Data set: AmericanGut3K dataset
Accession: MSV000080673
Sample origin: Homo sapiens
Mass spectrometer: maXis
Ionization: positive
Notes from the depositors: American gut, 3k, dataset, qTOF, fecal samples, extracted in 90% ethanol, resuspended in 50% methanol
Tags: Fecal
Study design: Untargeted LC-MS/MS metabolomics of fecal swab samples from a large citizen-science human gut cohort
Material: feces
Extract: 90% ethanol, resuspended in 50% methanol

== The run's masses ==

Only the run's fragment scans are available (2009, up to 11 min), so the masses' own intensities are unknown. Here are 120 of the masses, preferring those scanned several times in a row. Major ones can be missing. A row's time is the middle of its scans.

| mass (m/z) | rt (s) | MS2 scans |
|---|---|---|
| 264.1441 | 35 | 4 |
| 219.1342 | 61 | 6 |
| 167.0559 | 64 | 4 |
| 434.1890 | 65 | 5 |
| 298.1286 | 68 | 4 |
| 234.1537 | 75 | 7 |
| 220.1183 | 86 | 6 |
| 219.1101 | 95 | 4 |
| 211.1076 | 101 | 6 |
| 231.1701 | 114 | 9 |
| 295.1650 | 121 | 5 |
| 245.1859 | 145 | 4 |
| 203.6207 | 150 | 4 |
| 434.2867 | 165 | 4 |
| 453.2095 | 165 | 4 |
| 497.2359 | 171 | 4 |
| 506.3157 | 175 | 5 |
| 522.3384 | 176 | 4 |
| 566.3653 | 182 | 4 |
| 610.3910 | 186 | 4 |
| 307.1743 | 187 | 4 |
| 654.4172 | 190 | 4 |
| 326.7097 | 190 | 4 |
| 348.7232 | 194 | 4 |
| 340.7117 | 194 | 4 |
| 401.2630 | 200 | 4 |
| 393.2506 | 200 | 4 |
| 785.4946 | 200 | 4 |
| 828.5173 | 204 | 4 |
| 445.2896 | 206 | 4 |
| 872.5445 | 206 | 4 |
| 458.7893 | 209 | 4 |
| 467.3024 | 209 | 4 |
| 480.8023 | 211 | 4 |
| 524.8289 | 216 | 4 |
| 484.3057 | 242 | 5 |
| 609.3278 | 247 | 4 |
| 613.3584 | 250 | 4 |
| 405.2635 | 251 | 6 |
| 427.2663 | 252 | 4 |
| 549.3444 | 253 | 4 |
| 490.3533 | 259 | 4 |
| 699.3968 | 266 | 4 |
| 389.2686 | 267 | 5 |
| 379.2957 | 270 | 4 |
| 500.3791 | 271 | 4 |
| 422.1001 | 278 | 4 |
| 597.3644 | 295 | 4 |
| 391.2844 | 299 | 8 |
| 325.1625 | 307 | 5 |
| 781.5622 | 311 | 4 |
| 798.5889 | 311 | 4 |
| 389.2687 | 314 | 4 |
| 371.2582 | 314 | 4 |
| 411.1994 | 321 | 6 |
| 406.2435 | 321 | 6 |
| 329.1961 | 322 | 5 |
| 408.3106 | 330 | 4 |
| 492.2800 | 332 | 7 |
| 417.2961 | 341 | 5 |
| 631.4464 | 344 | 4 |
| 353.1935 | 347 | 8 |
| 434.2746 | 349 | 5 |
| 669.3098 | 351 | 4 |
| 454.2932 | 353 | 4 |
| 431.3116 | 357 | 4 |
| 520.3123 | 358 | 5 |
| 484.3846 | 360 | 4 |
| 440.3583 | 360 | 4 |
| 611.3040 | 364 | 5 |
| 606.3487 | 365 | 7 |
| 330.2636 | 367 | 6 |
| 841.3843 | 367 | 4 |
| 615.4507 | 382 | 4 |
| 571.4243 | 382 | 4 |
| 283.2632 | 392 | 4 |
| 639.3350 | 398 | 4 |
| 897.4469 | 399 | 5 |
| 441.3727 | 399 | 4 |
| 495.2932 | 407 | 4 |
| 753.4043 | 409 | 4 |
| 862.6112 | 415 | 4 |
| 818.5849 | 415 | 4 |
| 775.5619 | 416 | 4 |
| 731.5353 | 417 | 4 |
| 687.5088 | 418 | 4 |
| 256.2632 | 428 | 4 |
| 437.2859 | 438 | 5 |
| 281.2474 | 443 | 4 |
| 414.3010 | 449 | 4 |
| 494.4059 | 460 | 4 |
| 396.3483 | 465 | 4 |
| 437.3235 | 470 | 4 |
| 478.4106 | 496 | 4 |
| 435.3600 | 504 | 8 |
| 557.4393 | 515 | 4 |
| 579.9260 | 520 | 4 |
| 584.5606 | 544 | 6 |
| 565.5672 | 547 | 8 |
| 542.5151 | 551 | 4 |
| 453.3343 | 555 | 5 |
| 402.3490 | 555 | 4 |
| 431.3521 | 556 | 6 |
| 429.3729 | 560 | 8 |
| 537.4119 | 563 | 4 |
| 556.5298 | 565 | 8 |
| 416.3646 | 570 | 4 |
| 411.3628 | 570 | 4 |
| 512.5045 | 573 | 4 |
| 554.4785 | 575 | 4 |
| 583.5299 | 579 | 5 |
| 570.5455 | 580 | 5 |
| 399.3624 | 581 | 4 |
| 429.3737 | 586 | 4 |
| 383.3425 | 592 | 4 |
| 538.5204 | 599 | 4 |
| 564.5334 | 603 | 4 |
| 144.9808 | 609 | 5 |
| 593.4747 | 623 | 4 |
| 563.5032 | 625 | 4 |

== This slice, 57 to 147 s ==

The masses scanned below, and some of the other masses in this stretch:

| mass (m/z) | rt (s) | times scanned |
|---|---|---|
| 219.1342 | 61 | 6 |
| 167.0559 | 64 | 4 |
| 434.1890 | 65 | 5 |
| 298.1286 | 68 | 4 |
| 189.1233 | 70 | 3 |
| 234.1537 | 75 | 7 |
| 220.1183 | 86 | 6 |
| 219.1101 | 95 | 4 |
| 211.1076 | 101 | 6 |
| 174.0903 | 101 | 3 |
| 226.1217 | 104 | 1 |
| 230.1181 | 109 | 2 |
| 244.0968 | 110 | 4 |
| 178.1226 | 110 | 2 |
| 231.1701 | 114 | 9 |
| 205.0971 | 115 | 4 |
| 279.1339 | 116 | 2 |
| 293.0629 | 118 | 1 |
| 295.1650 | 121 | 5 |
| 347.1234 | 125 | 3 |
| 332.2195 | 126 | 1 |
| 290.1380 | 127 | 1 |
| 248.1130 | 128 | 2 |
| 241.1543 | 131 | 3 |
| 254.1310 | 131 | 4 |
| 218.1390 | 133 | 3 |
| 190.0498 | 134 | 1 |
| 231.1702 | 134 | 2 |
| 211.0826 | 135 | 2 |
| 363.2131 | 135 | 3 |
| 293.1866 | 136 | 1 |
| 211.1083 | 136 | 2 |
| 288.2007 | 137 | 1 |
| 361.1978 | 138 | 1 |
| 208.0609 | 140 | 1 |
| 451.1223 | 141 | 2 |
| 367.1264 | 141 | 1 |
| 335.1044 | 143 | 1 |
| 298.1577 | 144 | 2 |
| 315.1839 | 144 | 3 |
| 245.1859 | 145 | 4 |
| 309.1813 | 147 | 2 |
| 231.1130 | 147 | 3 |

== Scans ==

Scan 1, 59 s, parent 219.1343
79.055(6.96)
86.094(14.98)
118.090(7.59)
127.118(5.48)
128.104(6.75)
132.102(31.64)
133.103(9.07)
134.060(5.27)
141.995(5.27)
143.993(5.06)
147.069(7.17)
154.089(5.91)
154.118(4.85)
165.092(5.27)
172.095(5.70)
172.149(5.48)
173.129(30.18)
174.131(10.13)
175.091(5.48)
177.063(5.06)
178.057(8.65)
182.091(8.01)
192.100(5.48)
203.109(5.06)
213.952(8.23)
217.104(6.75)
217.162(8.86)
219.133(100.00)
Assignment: Ion C9H19N2O4+, likely [M+H]+ of C9H18N2O4; structure open.

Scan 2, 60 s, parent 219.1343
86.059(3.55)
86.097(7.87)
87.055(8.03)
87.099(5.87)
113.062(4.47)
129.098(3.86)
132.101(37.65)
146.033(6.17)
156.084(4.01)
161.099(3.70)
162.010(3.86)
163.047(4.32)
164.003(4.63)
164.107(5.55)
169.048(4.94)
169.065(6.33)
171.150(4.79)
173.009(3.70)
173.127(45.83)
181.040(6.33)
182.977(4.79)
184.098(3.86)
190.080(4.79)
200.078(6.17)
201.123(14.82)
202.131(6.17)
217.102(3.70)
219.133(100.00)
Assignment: Tentatively Serylleucine, CC(C)CC(NC(=O)C(N)CO)C(=O)O or a related isomer (C9H18N2O4, [M+H]+). Class: Carboxylic acids and derivatives.
Annotated peaks: m/z 219.133 C9H19N2O4+ precursor | m/z 201.123 C9H17N2O3+ loss of H2O | m/z 173.127 C8H17N2O2+ loss of CH2O2 | m/z 132.101 C6H14NO2+ loss of C3H5NO2 | m/z 87.055 C3H7N2O+ loss of C6H12O3 | m/z 86.097 C5H12N+ loss of C4H7NO4 | m/z 86.059 C4H8NO+ loss of C5H11NO3
Chance of each structure for C9H18N2O4 [M+H]+: Serylleucine, CC(C)CC(NC(=O)C(N)CO)C(=O)O, p=0.43 | CC(C)CC(NC(=O)C(O)CN)C(=O)O, p=0.11 | Ser-Ile, CCC(C)C(NC(=O)C(N)CO)C(=O)O, p=0.03 | something else, p=0.43

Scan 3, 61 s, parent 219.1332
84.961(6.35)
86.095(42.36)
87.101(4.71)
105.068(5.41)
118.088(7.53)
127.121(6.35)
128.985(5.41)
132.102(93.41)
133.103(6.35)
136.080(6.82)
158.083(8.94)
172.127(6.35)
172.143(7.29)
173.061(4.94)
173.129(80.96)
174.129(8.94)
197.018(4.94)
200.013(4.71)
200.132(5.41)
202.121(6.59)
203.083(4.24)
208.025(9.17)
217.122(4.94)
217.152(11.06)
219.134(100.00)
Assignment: Ion C9H19N2O4+, likely [M+H]+ of C9H18N2O4; structure open. Class: Carboxylic acids and derivatives. This scan alone may not settle the call.
Annotated peaks: m/z 219.134 C9H19N2O4+ precursor | m/z 173.129 C8H17N2O2+ loss of CH2O2 | m/z 132.102 C6H14NO2+ loss of C3H5NO2 | m/z 86.095 C5H12N+ loss of C4H7NO4
Chance of each structure for C9H18N2O4 [M+H]+: Serylleucine, CC(C)CC(NC(=O)C(N)CO)C(=O)O, p=0.29 | CC(C)CC(NC(=O)C(O)CN)C(=O)O, p=0.06 | something else, p=0.65

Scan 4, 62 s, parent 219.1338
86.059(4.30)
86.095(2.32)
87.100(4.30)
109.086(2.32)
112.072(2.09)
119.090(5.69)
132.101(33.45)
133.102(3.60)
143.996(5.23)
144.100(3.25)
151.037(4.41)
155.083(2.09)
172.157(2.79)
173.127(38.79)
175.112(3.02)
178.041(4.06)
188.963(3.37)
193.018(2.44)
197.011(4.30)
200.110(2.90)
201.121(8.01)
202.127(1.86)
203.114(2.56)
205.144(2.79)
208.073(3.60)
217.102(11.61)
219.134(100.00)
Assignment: Tentatively Serylleucine, CC(C)CC(NC(=O)C(N)CO)C(=O)O or a related isomer (C9H18N2O4, [M+H]+). Class: Carboxylic acids and derivatives.
Annotated peaks: m/z 219.134 C9H19N2O4+ precursor | m/z 173.127 C8H17N2O2+ loss of CH2O2 | m/z 132.101 C6H14NO2+ loss of C3H5NO2 | m/z 86.059 C4H8NO+ loss of C5H11NO3
Chance of each structure for C9H18N2O4 [M+H]+: Serylleucine, CC(C)CC(NC(=O)C(N)CO)C(=O)O, p=0.22 | CC(C)CC(NC(=O)C(O)CN)C(=O)O, p=0.07 | something else, p=0.71

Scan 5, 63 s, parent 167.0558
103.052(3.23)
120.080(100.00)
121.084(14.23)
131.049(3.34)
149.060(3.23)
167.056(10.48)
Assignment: Tentative composition C6H7N4O2+. The call may need more than this one scan. Much of the strong signal is not assigned to this ion.

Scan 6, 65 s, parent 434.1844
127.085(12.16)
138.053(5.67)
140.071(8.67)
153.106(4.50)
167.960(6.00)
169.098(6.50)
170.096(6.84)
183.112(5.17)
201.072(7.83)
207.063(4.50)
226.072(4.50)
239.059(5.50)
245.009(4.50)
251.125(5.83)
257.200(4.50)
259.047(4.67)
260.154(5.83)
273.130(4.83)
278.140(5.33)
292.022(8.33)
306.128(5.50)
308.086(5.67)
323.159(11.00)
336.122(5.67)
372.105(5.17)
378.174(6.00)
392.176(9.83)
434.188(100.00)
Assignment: Fragments with one fitting formula: 170.096 C12H12N+, 140.071 C7H10NO2+.

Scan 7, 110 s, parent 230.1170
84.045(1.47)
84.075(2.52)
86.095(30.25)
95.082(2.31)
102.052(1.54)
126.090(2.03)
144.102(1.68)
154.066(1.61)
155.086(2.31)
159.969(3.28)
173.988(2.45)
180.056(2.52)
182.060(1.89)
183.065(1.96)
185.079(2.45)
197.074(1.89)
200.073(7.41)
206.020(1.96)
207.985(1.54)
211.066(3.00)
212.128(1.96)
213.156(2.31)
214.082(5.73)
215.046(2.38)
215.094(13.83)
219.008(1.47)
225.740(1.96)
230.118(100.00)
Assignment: Tentative composition C14H16NO2+.

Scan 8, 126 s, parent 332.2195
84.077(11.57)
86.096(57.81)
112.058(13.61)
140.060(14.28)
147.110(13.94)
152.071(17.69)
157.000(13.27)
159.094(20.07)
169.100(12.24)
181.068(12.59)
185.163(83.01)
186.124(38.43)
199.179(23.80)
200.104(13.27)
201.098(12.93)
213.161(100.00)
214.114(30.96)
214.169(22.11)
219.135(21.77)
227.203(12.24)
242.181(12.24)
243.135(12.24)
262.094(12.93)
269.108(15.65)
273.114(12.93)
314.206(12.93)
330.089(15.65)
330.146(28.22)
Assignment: Composition C15H30N3O5+; not identified further. This scan alone may not settle the call.

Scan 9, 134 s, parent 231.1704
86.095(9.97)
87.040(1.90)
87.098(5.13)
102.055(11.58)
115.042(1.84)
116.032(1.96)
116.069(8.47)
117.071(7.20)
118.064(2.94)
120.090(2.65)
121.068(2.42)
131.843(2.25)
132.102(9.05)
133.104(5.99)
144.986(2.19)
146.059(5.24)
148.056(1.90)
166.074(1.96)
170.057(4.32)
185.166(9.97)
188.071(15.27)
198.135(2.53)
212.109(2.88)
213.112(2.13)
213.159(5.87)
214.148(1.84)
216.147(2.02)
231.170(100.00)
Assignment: Composition C11H23N2O3+; not identified further. This scan alone may not settle the call.

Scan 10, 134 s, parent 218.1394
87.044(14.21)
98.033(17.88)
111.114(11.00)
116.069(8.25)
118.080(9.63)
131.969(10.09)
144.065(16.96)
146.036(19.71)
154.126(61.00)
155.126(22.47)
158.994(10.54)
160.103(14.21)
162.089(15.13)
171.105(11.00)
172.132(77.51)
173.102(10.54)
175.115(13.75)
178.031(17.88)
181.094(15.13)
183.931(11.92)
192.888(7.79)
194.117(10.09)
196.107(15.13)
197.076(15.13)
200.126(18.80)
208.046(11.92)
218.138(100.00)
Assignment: Composition C10H20NO4+; not identified further.

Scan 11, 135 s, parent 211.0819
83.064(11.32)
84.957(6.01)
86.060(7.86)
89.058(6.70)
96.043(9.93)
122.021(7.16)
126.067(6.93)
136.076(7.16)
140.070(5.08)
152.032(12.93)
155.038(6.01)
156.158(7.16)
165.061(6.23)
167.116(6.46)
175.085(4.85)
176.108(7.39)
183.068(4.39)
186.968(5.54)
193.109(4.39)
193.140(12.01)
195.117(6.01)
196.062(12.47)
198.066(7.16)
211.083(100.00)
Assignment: Tentative composition C8H11N4O3+. This scan alone may not settle the call.

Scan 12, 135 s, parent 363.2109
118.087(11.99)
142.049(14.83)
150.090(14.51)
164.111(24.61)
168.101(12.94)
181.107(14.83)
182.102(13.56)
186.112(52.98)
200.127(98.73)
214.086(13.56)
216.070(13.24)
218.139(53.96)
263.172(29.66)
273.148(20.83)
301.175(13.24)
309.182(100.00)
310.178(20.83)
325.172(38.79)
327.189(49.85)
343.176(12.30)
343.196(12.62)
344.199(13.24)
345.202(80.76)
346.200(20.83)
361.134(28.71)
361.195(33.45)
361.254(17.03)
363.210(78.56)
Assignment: Precursor loses 2 H2O to 327.189. Formula candidates: C16H31N2O7+, score 0.51. The first would be C16H30N2O7 as [M+H]+. Assuming C16H31N2O7+: fragments: 345.202 C16H29N2O6+, 327.189 C16H27N2O5+, 309.182 C16H25N2O4+, 301.175 C14H25N2O5+, 218.139 C10H20NO4+, 200.127 C10H18NO3+, 186.112 C9H16NO3+, 182.102 C6H16NO5+, 181.107 C7H17O5+, 168.101 C9H14NO2+, 150.090 C9H12NO+, 142.049 C6H8NO3+.

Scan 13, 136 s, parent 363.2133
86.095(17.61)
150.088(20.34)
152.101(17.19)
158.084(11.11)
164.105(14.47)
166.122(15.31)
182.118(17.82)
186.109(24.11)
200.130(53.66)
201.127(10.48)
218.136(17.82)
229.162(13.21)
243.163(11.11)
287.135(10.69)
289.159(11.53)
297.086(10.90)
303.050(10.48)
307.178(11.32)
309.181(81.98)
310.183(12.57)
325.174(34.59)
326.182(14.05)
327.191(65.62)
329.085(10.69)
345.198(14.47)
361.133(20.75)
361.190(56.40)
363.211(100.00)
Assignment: Precursor loses 2 H2O to 327.191, 3 H2O to 309.181.

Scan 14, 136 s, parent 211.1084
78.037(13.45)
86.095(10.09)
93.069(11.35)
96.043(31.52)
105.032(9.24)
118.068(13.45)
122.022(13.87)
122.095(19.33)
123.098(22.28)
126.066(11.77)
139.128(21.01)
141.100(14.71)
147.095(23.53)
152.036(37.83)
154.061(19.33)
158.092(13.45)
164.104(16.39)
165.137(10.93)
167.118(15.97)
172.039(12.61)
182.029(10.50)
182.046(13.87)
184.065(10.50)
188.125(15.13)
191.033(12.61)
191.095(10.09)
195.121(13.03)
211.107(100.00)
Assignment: Composition C10H15N2O3+; not identified further. This scan alone may not settle the call.

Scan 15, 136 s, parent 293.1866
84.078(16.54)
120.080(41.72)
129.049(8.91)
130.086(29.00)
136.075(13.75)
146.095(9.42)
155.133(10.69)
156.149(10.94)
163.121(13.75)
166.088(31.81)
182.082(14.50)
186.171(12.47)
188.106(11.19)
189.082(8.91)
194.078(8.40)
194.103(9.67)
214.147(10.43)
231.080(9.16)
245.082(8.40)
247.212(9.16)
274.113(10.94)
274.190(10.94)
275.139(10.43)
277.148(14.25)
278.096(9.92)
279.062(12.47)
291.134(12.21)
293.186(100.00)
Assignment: Fragments with one fitting formula: 130.086 C6H12NO2+, 120.080 C8H10N+.

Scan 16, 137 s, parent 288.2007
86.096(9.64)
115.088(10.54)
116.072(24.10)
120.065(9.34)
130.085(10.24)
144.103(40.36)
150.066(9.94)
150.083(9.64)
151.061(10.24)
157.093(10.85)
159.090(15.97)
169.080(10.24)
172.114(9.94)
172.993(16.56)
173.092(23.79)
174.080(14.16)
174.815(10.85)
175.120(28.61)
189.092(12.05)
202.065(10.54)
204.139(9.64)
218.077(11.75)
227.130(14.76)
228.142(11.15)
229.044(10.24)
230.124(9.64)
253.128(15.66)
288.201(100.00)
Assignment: Fragments with one fitting formula: 86.096 C5H12N+.

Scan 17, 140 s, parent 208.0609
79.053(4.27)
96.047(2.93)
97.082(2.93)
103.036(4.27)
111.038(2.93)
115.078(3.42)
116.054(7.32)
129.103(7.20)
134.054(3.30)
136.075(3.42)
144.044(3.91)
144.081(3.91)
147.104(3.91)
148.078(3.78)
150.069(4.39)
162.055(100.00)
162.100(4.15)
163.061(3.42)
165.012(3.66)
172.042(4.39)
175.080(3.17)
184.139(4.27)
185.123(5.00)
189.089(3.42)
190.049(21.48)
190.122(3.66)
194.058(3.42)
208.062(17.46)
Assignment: Ion C10H10NO4+, likely [M+H]+ of C10H9NO4; structure open.
Annotated peaks: m/z 190.049 C10H8NO3+ loss of H2O | m/z 162.055 C9H8NO2+ loss of CH2O2

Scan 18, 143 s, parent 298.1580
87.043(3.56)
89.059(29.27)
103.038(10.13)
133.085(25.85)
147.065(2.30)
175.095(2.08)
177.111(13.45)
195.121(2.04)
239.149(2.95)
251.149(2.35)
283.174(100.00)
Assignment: Fragments with one fitting formula: 89.059 C4H9O2+.

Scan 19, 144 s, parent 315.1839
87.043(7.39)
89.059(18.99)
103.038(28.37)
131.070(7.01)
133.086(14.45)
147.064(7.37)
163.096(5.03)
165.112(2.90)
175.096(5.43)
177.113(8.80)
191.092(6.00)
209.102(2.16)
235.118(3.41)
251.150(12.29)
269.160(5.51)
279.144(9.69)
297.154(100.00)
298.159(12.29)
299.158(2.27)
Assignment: Probably not a sample metabolite as such: magnesium adduct ion, MgC15H31O3S+.

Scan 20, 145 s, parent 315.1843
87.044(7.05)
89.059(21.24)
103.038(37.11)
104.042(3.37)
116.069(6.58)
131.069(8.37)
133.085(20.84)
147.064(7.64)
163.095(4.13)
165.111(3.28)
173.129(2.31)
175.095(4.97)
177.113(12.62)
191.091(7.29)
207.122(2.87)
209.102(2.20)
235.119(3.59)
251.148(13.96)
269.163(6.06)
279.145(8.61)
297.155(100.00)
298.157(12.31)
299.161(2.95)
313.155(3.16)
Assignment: Probably not a sample metabolite as such: magnesium adduct ion, MgC15H31O3S+.

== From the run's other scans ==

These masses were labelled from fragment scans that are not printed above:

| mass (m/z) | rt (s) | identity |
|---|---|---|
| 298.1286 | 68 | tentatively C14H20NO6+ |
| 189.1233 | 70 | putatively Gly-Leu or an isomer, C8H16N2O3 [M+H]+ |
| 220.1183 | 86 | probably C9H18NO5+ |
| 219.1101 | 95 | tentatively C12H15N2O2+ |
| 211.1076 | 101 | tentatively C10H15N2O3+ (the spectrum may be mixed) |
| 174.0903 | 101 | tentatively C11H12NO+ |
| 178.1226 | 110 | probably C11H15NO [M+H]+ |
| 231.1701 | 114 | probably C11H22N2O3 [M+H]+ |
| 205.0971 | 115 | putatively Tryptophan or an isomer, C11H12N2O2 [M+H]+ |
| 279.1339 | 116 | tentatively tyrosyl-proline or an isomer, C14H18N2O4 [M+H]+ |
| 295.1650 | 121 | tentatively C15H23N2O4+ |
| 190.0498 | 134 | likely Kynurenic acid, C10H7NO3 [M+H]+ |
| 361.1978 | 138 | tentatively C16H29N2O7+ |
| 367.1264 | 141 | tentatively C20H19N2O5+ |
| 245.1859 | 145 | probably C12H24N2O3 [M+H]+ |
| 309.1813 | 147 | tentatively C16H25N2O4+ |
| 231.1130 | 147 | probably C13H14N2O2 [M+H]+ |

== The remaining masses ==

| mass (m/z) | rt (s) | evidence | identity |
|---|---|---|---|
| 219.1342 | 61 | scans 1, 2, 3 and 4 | tentatively Serylleucine or an isomer, C9H18N2O4 [M+H]+ |
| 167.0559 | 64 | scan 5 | tentatively C6H7N4O2+ (the spectrum may be mixed) |
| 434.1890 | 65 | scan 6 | unknown |
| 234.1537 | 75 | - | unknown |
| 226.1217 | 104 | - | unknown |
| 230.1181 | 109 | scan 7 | tentatively C14H16NO2+ |
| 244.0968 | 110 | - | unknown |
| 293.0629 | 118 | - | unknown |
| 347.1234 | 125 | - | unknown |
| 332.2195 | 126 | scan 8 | probably C15H30N3O5+ |
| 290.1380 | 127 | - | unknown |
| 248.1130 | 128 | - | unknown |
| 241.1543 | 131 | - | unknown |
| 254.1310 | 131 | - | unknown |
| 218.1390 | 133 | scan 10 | probably C10H20NO4+ |
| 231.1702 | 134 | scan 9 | probably C11H23N2O3+ |
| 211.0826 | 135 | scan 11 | tentatively C8H11N4O3+ |
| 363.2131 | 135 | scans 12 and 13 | unknown |
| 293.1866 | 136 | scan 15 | unknown |
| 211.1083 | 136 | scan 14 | probably C10H15N2O3+ |
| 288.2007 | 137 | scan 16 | unknown |
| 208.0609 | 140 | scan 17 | probably C10H9NO4 [M+H]+ |
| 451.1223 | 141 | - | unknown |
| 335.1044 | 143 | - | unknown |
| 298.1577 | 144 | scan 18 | unknown |
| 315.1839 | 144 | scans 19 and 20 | probably a magnesium adduct ion |